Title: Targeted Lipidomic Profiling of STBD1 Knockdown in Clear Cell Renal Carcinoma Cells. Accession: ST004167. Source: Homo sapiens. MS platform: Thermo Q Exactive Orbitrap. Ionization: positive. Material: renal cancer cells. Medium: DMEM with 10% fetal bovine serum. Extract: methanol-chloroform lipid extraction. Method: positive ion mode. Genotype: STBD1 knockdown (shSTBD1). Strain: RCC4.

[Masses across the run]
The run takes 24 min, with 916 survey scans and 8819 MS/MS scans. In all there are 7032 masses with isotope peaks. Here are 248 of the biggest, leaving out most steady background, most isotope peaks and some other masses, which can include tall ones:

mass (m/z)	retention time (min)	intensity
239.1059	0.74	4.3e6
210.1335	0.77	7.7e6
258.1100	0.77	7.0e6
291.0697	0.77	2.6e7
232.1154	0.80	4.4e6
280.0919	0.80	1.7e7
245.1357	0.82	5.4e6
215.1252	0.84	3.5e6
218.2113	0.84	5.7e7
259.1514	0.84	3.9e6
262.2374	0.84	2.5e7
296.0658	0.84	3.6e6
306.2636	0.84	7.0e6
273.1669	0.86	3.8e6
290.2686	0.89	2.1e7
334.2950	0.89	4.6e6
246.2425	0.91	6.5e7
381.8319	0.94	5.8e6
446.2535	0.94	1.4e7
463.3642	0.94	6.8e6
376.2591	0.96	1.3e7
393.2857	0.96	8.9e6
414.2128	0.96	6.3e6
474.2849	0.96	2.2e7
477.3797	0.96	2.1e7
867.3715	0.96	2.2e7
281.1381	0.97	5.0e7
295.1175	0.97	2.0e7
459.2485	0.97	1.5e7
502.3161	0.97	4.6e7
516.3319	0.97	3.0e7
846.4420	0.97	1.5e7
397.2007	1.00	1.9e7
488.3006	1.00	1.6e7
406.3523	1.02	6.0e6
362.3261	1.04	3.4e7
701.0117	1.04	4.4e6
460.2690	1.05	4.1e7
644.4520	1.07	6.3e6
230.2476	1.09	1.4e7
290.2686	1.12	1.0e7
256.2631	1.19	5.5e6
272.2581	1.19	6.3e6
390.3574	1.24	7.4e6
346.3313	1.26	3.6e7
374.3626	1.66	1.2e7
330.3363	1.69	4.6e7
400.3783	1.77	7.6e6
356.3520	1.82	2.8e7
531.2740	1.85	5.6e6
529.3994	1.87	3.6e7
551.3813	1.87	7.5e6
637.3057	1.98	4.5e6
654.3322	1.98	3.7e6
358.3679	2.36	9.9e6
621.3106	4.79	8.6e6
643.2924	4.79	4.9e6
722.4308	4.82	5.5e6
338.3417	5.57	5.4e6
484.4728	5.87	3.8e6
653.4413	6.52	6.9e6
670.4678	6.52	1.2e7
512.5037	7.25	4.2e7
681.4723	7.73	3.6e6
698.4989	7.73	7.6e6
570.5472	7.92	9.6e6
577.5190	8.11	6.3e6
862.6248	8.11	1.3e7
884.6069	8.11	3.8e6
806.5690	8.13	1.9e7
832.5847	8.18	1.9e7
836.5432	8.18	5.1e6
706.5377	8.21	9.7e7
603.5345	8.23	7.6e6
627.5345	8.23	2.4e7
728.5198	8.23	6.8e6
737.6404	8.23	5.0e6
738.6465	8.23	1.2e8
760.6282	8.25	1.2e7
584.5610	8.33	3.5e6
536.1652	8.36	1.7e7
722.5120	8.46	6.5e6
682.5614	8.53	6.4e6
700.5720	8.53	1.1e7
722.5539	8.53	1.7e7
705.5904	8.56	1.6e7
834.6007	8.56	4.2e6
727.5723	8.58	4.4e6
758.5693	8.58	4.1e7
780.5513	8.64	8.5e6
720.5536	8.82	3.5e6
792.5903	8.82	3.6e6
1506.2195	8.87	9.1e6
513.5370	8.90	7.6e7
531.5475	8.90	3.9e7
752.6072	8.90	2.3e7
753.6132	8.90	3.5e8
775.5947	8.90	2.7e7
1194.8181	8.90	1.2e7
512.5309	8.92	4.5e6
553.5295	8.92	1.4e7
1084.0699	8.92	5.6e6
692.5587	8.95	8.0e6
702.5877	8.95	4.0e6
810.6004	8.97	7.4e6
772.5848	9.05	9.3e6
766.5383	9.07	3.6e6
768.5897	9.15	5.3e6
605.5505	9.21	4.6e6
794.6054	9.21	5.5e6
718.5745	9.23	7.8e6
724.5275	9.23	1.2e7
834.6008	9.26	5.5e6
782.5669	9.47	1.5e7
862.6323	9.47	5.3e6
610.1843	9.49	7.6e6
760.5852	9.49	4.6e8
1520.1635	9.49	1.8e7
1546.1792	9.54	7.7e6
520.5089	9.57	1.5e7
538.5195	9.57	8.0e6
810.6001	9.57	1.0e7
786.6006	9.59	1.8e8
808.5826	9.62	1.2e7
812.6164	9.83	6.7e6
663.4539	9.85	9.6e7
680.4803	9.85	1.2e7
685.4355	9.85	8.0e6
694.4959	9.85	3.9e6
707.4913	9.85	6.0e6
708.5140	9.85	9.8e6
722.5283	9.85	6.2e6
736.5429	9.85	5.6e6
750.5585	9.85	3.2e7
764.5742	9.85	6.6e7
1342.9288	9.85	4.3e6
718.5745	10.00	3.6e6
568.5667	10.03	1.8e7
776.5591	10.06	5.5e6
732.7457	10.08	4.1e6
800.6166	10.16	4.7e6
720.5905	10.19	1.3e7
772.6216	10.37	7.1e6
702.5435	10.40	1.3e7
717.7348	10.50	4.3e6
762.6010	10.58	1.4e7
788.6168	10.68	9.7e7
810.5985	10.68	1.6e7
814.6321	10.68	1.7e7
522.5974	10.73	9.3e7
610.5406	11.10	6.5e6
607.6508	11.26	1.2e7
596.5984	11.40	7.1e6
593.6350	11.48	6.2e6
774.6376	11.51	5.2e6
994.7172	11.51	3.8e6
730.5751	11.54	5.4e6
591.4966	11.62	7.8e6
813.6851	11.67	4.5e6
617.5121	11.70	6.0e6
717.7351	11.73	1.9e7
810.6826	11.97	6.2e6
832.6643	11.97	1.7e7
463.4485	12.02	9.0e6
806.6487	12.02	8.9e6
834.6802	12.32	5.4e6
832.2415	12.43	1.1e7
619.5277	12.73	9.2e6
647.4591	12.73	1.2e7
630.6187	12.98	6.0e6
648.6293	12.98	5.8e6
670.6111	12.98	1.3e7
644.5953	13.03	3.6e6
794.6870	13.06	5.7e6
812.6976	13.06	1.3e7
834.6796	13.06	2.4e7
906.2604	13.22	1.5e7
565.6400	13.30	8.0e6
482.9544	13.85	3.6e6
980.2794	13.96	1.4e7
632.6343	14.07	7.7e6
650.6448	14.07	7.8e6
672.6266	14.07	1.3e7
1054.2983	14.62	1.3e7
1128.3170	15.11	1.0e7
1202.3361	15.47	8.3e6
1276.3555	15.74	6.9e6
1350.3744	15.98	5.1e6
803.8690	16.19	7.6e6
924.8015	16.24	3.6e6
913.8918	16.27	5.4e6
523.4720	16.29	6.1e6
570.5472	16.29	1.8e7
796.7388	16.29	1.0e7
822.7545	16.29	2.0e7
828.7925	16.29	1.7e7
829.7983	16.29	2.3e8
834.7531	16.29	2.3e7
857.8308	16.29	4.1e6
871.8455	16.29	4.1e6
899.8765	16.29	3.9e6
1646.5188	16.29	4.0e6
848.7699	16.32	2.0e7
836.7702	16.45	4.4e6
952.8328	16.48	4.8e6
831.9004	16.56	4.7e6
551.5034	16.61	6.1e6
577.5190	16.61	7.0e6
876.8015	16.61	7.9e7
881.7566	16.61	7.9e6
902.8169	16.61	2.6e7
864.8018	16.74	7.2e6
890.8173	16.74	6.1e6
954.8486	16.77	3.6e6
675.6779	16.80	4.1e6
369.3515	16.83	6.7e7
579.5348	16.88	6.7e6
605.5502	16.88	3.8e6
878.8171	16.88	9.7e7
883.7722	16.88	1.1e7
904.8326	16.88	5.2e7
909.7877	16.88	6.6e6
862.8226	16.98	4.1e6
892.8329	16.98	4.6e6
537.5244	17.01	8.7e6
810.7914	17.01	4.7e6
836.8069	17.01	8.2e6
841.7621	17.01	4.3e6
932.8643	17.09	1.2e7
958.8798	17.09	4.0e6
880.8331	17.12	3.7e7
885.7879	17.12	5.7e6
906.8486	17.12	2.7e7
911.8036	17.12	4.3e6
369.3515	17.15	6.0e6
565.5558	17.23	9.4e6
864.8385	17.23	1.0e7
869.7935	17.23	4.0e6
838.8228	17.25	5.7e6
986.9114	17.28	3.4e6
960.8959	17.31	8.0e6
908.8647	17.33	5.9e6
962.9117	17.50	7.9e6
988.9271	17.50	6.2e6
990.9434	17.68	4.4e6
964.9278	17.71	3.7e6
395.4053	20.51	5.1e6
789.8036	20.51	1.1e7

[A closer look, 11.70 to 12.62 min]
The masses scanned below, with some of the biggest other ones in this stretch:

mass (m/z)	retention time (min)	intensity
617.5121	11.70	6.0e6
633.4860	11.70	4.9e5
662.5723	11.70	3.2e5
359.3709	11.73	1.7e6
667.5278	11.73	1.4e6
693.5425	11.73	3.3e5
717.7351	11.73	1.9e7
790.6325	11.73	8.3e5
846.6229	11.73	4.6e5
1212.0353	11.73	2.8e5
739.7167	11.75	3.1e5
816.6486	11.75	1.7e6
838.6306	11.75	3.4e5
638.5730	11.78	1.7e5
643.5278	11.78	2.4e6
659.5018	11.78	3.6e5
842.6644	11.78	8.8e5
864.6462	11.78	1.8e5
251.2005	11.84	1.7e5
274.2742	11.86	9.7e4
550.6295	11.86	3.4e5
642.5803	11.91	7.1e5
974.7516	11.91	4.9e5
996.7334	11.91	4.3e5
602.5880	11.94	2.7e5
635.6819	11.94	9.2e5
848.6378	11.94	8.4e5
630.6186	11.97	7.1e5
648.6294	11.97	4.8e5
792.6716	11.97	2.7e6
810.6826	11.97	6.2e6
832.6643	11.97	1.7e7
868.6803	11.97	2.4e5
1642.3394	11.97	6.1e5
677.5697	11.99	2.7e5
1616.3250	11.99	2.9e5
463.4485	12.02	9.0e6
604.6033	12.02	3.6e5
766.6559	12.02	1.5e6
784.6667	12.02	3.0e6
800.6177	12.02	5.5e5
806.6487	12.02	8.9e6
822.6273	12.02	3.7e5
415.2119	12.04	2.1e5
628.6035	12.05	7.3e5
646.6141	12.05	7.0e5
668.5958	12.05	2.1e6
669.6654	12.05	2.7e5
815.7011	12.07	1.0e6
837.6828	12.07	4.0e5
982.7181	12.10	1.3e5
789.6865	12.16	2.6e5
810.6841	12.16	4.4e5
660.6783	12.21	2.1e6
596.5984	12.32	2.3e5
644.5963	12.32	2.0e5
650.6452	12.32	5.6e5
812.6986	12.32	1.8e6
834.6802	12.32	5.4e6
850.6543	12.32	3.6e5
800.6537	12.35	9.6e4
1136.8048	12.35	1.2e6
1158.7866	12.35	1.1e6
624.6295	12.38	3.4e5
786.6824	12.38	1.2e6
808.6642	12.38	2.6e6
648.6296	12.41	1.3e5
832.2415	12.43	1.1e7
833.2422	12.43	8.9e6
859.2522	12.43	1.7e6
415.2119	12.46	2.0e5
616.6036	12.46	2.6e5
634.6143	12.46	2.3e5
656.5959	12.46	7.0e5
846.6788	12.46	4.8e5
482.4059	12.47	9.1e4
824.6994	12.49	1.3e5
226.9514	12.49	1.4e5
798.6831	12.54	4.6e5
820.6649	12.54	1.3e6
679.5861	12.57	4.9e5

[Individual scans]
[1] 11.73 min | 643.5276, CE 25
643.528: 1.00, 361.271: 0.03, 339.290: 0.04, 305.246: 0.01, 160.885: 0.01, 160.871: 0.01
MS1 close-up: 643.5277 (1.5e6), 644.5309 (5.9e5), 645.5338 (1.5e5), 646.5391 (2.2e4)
Ion C39H72NaO5+, likely [M+Na]+ of C39H72O5; structure open. (p = 0.88). Likely class: Glycerolipids. A better scan would help confirm this.
Assigned peaks: 643.528: C39H72NaO5+ precursor; 339.290: C21H39O3+; 305.246: C18H34NaO2+

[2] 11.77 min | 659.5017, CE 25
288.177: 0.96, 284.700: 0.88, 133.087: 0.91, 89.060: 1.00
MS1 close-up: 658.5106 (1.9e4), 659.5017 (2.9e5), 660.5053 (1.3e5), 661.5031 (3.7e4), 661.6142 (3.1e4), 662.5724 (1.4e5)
Elutes with scan 1, and together they fit one molecule, C39H72O5, as [M+Na]+ there and [M+K]+ here. The ion is then C39H72KO5+.

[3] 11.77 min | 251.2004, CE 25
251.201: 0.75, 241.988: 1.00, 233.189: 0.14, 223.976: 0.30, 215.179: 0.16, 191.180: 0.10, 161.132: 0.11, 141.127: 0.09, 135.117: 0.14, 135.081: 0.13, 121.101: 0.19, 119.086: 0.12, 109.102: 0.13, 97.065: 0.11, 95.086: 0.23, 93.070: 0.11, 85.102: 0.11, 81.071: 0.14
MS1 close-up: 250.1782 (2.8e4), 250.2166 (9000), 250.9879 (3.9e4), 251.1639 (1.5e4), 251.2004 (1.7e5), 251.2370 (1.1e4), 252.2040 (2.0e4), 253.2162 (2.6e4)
The ion is C16H27O2+.

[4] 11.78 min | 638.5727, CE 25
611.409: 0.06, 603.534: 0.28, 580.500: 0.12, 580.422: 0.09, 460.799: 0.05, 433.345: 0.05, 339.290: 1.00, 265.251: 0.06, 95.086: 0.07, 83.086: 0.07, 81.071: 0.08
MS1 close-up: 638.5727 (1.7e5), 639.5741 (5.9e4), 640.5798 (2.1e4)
Elutes with scan 1, and together they fit one molecule, C39H72O5, as [M+Na]+ there and [M+NH4]+ here. Lipid: DG 18:1_18:1 (C39H72O5, [M+NH4]+). Double-bond positions are not determined.
Assigned peaks: 95.086: C7H11+; 83.086: C6H11+; 81.071: C6H9+

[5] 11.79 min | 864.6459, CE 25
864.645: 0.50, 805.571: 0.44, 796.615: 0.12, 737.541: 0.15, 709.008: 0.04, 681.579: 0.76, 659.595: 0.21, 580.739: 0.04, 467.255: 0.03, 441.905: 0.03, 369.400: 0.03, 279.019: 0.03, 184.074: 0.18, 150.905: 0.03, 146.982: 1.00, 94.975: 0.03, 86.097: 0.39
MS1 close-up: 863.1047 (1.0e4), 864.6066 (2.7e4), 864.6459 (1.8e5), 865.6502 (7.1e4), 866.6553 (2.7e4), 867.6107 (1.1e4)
Ion C48H92NNaO8P+, likely [M+Na]+ of C48H92NO8P; structure open. (p = 0.86).
Assigned peaks: 864.645: C48H92NNaO8P+ precursor; 146.982: C2H5NaO4P+; 86.097: C5H12N+

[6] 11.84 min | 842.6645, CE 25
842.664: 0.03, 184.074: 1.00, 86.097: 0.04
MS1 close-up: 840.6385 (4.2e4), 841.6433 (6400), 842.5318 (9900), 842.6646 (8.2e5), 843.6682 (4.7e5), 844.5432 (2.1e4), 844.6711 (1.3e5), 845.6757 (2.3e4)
Elutes with scan 5, and the two masses fit one molecule, C48H92NO8P, as [M+Na]+ there and [M+H]+ here. That would make the ion C48H93NO8P+.
Assigned peaks: 842.664: C48H93NO8P+ precursor; 184.074: C5H15NO4P+; 86.097: C5H12N+

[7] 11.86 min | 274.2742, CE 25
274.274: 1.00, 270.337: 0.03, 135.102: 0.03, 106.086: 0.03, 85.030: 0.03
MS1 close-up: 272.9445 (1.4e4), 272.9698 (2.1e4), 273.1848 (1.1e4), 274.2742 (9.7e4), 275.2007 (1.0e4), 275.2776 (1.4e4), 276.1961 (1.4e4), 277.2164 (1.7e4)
The ion is C16H36NO2+.

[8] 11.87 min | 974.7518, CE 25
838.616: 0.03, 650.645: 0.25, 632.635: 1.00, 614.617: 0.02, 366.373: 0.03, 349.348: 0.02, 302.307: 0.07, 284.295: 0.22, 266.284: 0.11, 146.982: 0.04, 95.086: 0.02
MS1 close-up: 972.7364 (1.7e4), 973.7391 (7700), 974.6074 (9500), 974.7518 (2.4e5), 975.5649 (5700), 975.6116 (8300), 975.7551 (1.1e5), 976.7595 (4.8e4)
The ion is C54H104NO13+.

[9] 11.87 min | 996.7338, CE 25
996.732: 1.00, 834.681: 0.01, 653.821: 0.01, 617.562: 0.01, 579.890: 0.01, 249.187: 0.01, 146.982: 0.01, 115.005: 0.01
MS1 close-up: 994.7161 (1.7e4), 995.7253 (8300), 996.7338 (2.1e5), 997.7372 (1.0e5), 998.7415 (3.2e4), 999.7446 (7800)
Lipid Hex2Cer 42:1;O2 (C54H103NO13, [M+Na]+); chains and positions are not fixed. This ion alone may not settle the call. (p = 0.92).
Assigned peaks: 996.732: C54H103NNaO13+ precursor; 834.681: C48H93NNaO8+; 249.187: C16H25O2+

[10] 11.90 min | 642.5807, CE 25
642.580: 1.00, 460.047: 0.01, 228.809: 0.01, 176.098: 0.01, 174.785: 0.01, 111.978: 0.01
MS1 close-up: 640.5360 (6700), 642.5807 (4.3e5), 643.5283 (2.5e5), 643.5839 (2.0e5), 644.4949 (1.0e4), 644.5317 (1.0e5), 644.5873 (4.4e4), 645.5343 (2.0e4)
Reads as inorganic or metal-containing ion. (p = 0.65)

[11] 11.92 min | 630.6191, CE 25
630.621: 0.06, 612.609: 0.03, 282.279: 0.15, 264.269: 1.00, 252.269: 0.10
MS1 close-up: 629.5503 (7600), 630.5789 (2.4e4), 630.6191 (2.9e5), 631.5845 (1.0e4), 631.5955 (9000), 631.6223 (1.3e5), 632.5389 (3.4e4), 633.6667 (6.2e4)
Level 3: Cer 18:1;O2/24:1 | C42H81NO3 | [M+H-H2O]+.

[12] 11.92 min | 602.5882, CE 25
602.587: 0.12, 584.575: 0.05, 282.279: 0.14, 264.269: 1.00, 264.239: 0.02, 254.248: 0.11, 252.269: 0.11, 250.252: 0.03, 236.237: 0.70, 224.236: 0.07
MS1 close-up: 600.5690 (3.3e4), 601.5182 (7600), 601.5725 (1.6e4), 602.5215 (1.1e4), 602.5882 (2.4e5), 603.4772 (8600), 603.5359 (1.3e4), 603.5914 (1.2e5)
Level 3: Cer 40:2;O2 | C40H77NO3 | [M+H-H2O]+.
Assigned peaks: 602.587: C40H76NO2+ precursor; 254.248: C16H32NO+; 252.269: C17H34N+; 236.237: C16H30N+

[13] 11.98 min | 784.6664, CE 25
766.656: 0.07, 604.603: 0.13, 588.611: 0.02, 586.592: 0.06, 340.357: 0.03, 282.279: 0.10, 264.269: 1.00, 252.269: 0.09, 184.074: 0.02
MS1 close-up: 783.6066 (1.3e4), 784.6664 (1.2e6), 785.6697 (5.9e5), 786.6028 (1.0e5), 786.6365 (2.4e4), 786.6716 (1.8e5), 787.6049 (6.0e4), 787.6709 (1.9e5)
Fragments are those of a hexosylceramide. Mass fits HexCer 18:1;O2/22:0, C46H89NO8, as [M+H]+.

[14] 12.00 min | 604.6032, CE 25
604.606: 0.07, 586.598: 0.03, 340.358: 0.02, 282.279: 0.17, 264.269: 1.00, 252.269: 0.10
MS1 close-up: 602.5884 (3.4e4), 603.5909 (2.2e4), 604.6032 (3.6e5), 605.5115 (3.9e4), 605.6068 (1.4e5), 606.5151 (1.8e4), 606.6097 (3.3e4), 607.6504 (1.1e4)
[M+H-H2O]+ of Cer 18:1;O2/22:0, C40H79NO3 (rule-based lipid annotation). Double-bond positions are not determined.

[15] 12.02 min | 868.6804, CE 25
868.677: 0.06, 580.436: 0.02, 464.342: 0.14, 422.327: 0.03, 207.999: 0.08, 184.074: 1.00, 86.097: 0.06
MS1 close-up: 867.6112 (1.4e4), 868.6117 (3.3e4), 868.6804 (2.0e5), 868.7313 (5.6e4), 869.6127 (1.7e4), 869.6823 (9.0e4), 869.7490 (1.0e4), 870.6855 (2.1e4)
Lipid: PC 42:3 (C50H94NO8P, [M+H]+).
Assigned peaks: 868.677: C50H95NO8P+ precursor; 464.342: C28H49O3P+•; 184.074: C5H15NO4P+; 86.097: C5H12N+

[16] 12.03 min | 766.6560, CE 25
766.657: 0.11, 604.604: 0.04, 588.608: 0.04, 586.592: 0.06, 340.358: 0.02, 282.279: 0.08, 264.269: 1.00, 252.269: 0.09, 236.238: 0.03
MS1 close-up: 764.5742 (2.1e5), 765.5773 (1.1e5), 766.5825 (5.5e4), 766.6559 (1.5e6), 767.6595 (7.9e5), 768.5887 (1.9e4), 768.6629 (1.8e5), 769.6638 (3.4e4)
Comes out with scan 13, and the two masses fit one molecule, C46H89NO8, as [M+H]+ there and [M+H-H2O]+ here. The ion is then C46H88NO7+.

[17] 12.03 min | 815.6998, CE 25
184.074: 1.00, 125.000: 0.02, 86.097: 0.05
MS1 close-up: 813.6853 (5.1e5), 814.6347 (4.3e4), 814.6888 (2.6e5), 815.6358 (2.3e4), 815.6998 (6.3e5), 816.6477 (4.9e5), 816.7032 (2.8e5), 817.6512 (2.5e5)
Lipid SM 42:1;O2 (C47H95N2O6P, [M+H]+); chains and positions are not fixed. (p = 0.92).
Assigned peaks: 184.074: C5H15NO4P+; 86.097: C5H12N+

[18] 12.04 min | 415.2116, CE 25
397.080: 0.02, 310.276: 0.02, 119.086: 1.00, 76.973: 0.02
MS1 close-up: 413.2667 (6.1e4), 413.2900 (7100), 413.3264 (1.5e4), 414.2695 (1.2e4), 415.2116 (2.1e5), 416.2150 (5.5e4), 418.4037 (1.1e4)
The ion is C24H31O6+. (p = 0.92).
Assigned peaks: 119.086: C9H11+

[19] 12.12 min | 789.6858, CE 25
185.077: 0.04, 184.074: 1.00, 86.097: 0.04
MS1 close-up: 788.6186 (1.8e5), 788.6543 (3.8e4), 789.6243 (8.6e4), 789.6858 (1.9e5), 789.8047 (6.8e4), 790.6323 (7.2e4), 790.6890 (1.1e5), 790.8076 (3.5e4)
Fragments are those of a sphingomyelin. Mass fits SM 40:0;O2, C45H93N2O6P, as [M+H]+. Only the total of carbons and double bonds is known.
Assigned peaks: 184.074: C5H15NO4P+; 86.097: C5H12N+

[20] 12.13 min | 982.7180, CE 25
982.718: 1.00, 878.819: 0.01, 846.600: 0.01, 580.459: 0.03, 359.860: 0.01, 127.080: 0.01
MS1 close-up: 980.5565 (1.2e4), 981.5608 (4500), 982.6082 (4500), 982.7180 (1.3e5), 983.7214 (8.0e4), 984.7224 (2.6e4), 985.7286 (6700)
Lipid Hex2Cer 41:1;O2 (C53H101NO13, [M+Na]+); chains and positions are not fixed. This ion alone may not settle the call. (p = 0.93).
Assigned peaks: 982.718: C53H101NNaO13+ precursor; 846.600: C45H84NO13+

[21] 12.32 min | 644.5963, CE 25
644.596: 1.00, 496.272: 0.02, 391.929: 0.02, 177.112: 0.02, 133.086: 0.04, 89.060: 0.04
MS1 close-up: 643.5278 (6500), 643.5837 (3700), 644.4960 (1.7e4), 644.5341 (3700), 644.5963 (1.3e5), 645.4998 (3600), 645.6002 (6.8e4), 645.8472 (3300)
Lipid Cer 40:1;O2 (C40H79NO3, [M+Na]+); chains and positions are not fixed. This ion alone may not settle the call. (p = 0.92)

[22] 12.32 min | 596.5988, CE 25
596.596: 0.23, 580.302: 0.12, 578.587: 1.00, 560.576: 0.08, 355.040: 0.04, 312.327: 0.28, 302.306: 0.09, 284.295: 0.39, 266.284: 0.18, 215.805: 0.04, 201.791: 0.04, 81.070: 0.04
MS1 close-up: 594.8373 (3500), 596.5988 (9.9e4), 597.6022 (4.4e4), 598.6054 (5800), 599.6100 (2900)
C38H77NO3, seen as [M+H]+: Cer 38:0;O2.
Assigned peaks: 596.596: C38H78NO3+ precursor; 284.295: C18H38NO+

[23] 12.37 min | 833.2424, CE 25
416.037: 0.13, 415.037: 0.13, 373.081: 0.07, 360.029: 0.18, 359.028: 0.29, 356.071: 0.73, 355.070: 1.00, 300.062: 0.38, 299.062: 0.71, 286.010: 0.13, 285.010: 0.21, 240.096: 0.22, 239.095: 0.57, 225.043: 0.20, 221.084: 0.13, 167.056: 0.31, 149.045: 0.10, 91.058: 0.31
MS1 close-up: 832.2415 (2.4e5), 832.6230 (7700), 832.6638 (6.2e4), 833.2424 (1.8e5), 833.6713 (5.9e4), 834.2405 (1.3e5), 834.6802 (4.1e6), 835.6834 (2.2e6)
Reads as siloxane background ion. (p = 0.95)

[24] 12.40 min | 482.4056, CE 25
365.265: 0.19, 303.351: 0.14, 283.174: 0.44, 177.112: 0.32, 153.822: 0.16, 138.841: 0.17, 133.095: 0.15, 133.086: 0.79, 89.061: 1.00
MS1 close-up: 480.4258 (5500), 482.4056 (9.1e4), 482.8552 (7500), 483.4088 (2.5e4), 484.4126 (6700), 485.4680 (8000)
Ion C25H56NO7+, likely [M+NH4]+ of C25H52O7; structure open. A better scan would help confirm this. (p = 0.92)

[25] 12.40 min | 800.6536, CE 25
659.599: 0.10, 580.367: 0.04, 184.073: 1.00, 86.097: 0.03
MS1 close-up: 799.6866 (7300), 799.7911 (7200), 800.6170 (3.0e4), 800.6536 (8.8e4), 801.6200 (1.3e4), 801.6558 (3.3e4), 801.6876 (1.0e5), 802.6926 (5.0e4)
Lipid: PC O-38:2 (C46H90NO7P, [M+H]+).
Assigned peaks: 659.599: C43H79O4+; 184.073: C5H15NO4P+

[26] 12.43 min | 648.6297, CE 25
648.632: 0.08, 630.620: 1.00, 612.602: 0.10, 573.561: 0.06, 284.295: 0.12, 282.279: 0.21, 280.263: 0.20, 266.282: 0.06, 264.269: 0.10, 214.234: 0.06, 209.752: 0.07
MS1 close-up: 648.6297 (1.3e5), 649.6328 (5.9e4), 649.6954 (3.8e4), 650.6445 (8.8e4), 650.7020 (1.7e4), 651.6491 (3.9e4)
Lipid Cer 42:2;O2 (C42H81NO3, [M+H]+); chains and positions are not fixed. (p = 0.91).
Assigned peaks: 648.632: C42H82NO3+ precursor; 630.620: C42H80NO2+; 264.269: C18H34N+

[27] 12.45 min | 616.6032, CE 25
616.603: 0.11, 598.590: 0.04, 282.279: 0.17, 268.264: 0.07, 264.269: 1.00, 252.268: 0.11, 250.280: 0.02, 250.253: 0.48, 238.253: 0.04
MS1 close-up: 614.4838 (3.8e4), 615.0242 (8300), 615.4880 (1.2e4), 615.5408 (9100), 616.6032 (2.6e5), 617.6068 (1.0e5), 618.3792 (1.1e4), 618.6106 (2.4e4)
ceramide; Cer 41:2;O2; C41H79NO3; [M+H-H2O]+.
Assigned peaks: 616.603: C41H78NO2+ precursor; 268.264: C17H34NO+

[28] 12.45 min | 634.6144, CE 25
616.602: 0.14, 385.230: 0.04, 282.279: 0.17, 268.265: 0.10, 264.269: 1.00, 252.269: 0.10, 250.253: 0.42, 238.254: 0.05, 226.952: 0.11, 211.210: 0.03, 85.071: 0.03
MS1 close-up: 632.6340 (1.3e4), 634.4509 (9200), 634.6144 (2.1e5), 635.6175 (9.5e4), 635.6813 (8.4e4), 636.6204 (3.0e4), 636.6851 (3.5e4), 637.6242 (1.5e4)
Appears at about the same time as scan 27, and together they fit one molecule, C41H79NO3, as [M+H-H2O]+ there and [M+H]+ here. Level 3: Cer 41:2;O2 | C41H79NO3 | [M+H]+. Sum composition; the individual chains are not resolved.
Assigned peaks: 268.265: C17H34NO+; 238.254: C16H32N+

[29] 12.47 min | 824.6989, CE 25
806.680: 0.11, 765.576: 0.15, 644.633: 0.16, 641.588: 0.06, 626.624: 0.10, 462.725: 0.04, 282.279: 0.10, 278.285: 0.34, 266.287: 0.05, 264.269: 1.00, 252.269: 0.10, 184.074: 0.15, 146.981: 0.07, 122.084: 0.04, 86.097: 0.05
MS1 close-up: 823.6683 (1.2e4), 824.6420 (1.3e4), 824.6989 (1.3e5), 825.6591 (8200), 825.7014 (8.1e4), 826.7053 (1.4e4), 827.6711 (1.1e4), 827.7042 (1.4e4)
Lipid: HexCer 43:2;O2 (C49H93NO8, [M+H]+).
Assigned peaks: 278.285: C19H36N+; 252.269: C17H34N+

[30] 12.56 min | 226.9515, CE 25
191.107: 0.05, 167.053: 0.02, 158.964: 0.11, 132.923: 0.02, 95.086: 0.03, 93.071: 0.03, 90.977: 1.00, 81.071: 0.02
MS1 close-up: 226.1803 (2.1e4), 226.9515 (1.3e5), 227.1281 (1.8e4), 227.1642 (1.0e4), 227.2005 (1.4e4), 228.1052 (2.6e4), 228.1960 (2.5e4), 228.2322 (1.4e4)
Reads as salt cluster ion. (p = 0.97)

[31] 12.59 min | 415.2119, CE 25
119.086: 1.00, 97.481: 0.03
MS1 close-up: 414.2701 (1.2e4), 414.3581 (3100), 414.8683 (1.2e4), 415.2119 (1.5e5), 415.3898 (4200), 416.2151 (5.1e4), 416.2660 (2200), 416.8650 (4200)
The ion is C24H31O6+. A better scan would help confirm this. (p = 0.97).
Assigned peaks: 119.086: C9H11+
Structure candidates, most likely first: Schizandrin, COc1cc2c(c(OC)c1OC)-c1c(cc(OC)c(OC)c1OC)CC(C)(O)C(C)C2 as [M+H-H2O]+ 27%; CCc1ccc(C2OC3COC(c4ccc(CC)cc4)OC3C(C(O)CO)O2)cc1 as [M+H]+ 5%; Dimethyldibenzylidene sorbitol, Cc1ccc(C2OC3COC(c4ccc(C)c(C)c4)OC3C(C(O)CO)O2)cc1C as [M+H]+ 4%; something else 64%

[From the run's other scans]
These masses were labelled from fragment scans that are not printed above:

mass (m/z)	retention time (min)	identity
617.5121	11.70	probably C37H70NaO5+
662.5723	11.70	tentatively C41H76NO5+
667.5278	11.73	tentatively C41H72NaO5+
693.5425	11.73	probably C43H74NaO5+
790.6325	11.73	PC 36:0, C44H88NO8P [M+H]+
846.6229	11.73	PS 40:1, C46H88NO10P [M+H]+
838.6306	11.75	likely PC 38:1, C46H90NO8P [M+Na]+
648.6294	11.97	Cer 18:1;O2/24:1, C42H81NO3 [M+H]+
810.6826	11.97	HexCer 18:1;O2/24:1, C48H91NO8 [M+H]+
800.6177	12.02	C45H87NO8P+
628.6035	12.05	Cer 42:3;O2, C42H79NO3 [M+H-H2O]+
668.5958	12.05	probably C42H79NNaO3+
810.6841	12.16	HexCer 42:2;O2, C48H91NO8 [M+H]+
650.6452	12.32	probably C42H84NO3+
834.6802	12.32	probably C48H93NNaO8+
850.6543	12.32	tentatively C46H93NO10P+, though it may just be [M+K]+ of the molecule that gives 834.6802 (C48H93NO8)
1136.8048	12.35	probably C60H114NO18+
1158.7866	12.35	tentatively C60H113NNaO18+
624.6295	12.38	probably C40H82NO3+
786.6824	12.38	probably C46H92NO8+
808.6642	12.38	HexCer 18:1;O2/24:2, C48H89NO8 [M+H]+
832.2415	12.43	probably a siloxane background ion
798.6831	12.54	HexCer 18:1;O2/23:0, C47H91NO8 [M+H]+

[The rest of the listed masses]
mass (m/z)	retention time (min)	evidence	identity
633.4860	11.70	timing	probably [M+K]+ of the molecule that gives 617.5121 (C37H70O5)
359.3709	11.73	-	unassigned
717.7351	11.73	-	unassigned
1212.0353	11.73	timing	probably [2M+Na]+ of the molecule that gives 617.5121 (C37H70O5)
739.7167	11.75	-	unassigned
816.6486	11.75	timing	probably [M+H]+ of the molecule that gives 838.6306 (likely PC 38:1)
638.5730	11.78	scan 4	DG 18:1_18:1, C39H72O5 [M+NH4]+
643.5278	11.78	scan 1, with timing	probably [M+Na]+ of the molecule that gives 638.5730 (DG 18:1_18:1)
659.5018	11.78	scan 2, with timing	probably [M+K]+ of the molecule that gives 638.5730 (DG 18:1_18:1)
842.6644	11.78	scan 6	probably C48H92NO8P [M+H]+
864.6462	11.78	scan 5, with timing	probably [M+Na]+ of the molecule that gives 842.6644 (C48H92NO8P)
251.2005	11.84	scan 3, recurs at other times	probably C16H27O2+ (perhaps background, or a peak's tail)
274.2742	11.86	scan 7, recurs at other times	probably C16H36NO2+ (perhaps background, or a peak's tail)
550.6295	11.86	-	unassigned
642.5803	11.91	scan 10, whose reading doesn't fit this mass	unassigned
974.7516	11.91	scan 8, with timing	probably [M+H]+ of the molecule that gives 996.7334 (likely Hex2Cer 42:1;O2)
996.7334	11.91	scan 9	likely Hex2Cer 42:1;O2, C54H103NO13 [M+Na]+
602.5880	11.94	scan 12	Cer 40:2;O2, C40H77NO3 [M+H-H2O]+
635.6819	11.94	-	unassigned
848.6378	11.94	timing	probably [M+K]+ of the molecule that gives 810.6826 (HexCer 18:1;O2/24:1)
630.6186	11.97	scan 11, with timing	probably [M+H-H2O]+ of the molecule that gives 648.6294 (Cer 18:1;O2/24:1)
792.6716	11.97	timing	probably [M+H-H2O]+ of the molecule that gives 810.6826 (HexCer 18:1;O2/24:1)
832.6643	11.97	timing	probably [M+Na]+ of the molecule that gives 810.6826 (HexCer 18:1;O2/24:1)
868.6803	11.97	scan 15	PC 42:3, C50H94NO8P [M+H]+
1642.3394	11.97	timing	probably [2M+Na]+ of the molecule that gives 810.6826 (HexCer 18:1;O2/24:1)
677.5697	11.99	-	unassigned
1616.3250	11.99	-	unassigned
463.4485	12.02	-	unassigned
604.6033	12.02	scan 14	Cer 18:1;O2/22:0, C40H79NO3 [M+H-H2O]+
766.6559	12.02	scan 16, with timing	probably [M+H-H2O]+ of the molecule that gives 784.6667 (HexCer 18:1;O2/22:0)
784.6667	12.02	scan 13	HexCer 18:1;O2/22:0, C46H89NO8 [M+H]+
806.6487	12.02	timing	probably [M+Na]+ of the molecule that gives 784.6667 (HexCer 18:1;O2/22:0)
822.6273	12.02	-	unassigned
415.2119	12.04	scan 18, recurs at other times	C24H31O6+ (perhaps background, or a peak's tail)
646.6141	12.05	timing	probably [M+H]+ of the molecule that gives 628.6035 (Cer 42:3;O2)
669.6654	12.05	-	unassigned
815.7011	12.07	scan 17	SM 42:1;O2, C47H95N2O6P [M+H]+
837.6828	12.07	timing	probably [M+Na]+ of the molecule that gives 815.7011 (SM 42:1;O2)
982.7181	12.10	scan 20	likely Hex2Cer 41:1;O2, C53H101NO13 [M+Na]+
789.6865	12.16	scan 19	SM 40:0;O2, C45H93N2O6P [M+H]+
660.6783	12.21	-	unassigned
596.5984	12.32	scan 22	putatively Cer 38:0;O2, C38H77NO3 [M+H]+
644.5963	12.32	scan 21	likely Cer 40:1;O2, C40H79NO3 [M+Na]+
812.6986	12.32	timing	probably [M+H]+ of the molecule that gives 834.6802 (C48H93NO8)
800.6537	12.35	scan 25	PC O-38:2, C46H90NO7P [M+H]+
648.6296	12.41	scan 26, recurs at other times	Cer 42:2;O2, C42H81NO3 [M+H]+ (perhaps background, or a peak's tail)
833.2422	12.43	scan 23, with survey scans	probably an isotope peak of 832.2415
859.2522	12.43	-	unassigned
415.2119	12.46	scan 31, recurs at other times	probably C24H31O6+ (perhaps background, or a peak's tail)
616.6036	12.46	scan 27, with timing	probably [M+H-H2O]+ of the molecule that gives 634.6143 (Cer 41:2;O2)
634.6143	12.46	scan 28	Cer 41:2;O2, C41H79NO3 [M+H]+
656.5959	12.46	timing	probably [M+Na]+ of the molecule that gives 634.6143 (Cer 41:2;O2)
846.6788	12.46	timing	probably [M+Na]+ of the molecule that gives 824.6994 (HexCer 43:2;O2)
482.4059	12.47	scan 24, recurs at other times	probably C25H52O7 [M+NH4]+ (perhaps background, or a peak's tail)
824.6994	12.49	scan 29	HexCer 43:2;O2, C49H93NO8 [M+H]+
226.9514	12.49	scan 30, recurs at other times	probably a salt cluster ion (perhaps background, or a peak's tail)
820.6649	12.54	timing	probably [M+Na]+ of the molecule that gives 798.6831 (HexCer 18:1;O2/23:0)
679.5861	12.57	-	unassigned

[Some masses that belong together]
- At 11.70 min, 3 masses probably come from one molecule, C37H70O5: 617.5121 [M+Na]+, 633.4860 [M+K]+ and 1212.0353 [2M+Na]+.
- At 11.75 min, 2 masses probably come from one molecule, likely PC 38:1 (C46H90NO8P): 838.6306 [M+Na]+ and 816.6486 [M+H]+.
- At 11.78 min, 3 masses probably come from one molecule, DG 18:1_18:1 (C39H72O5): 638.5730 [M+NH4]+, 643.5278 [M+Na]+ and 659.5018 [M+K]+.
- At 11.78 min, 2 masses probably come from one molecule, C48H92NO8P: 842.6644 [M+H]+ and 864.6462 [M+Na]+.
- At 11.91 min, 2 masses probably come from one molecule, likely Hex2Cer 42:1;O2 (C54H103NO13): 996.7334 [M+Na]+ and 974.7516 [M+H]+.
- At 11.97 min, 5 masses probably come from one molecule, HexCer 18:1;O2/24:1 (C48H91NO8): 810.6826 [M+H]+, 832.6643 [M+Na]+, 848.6378 [M+K]+, 792.6716 [M+H-H2O]+ and 1642.3394 [2M+Na]+.
- At 11.97 min, 2 masses probably come from one molecule, Cer 18:1;O2/24:1 (C42H81NO3): 648.6294 [M+H]+ and 630.6186 [M+H-H2O]+.
- At 12.02 min, 3 masses probably come from one molecule, HexCer 18:1;O2/22:0 (C46H89NO8): 784.6667 [M+H]+, 806.6487 [M+Na]+ and 766.6559 [M+H-H2O]+.
- At 12.05 min, 2 masses probably come from one molecule, Cer 42:3;O2 (C42H79NO3): 628.6035 [M+H-H2O]+ and 646.6141 [M+H]+.
- At 12.07 min, 2 masses probably come from one molecule, SM 42:1;O2 (C47H95N2O6P): 815.7011 [M+H]+ and 837.6828 [M+Na]+.
- At 12.32 min, 2 masses probably come from one molecule, C48H93NO8: 834.6802 [M+Na]+ and 812.6986 [M+H]+.
- At 12.46 min, 3 masses probably come from one molecule, Cer 41:2;O2 (C41H79NO3): 634.6143 [M+H]+, 656.5959 [M+Na]+ and 616.6036 [M+H-H2O]+.
- At 12.49 min, 2 masses probably come from one molecule, HexCer 43:2;O2 (C49H93NO8): 824.6994 [M+H]+ and 846.6788 [M+Na]+.
- At 12.54 min, 2 masses probably come from one molecule, HexCer 18:1;O2/23:0 (C47H91NO8): 798.6831 [M+H]+ and 820.6649 [M+Na]+.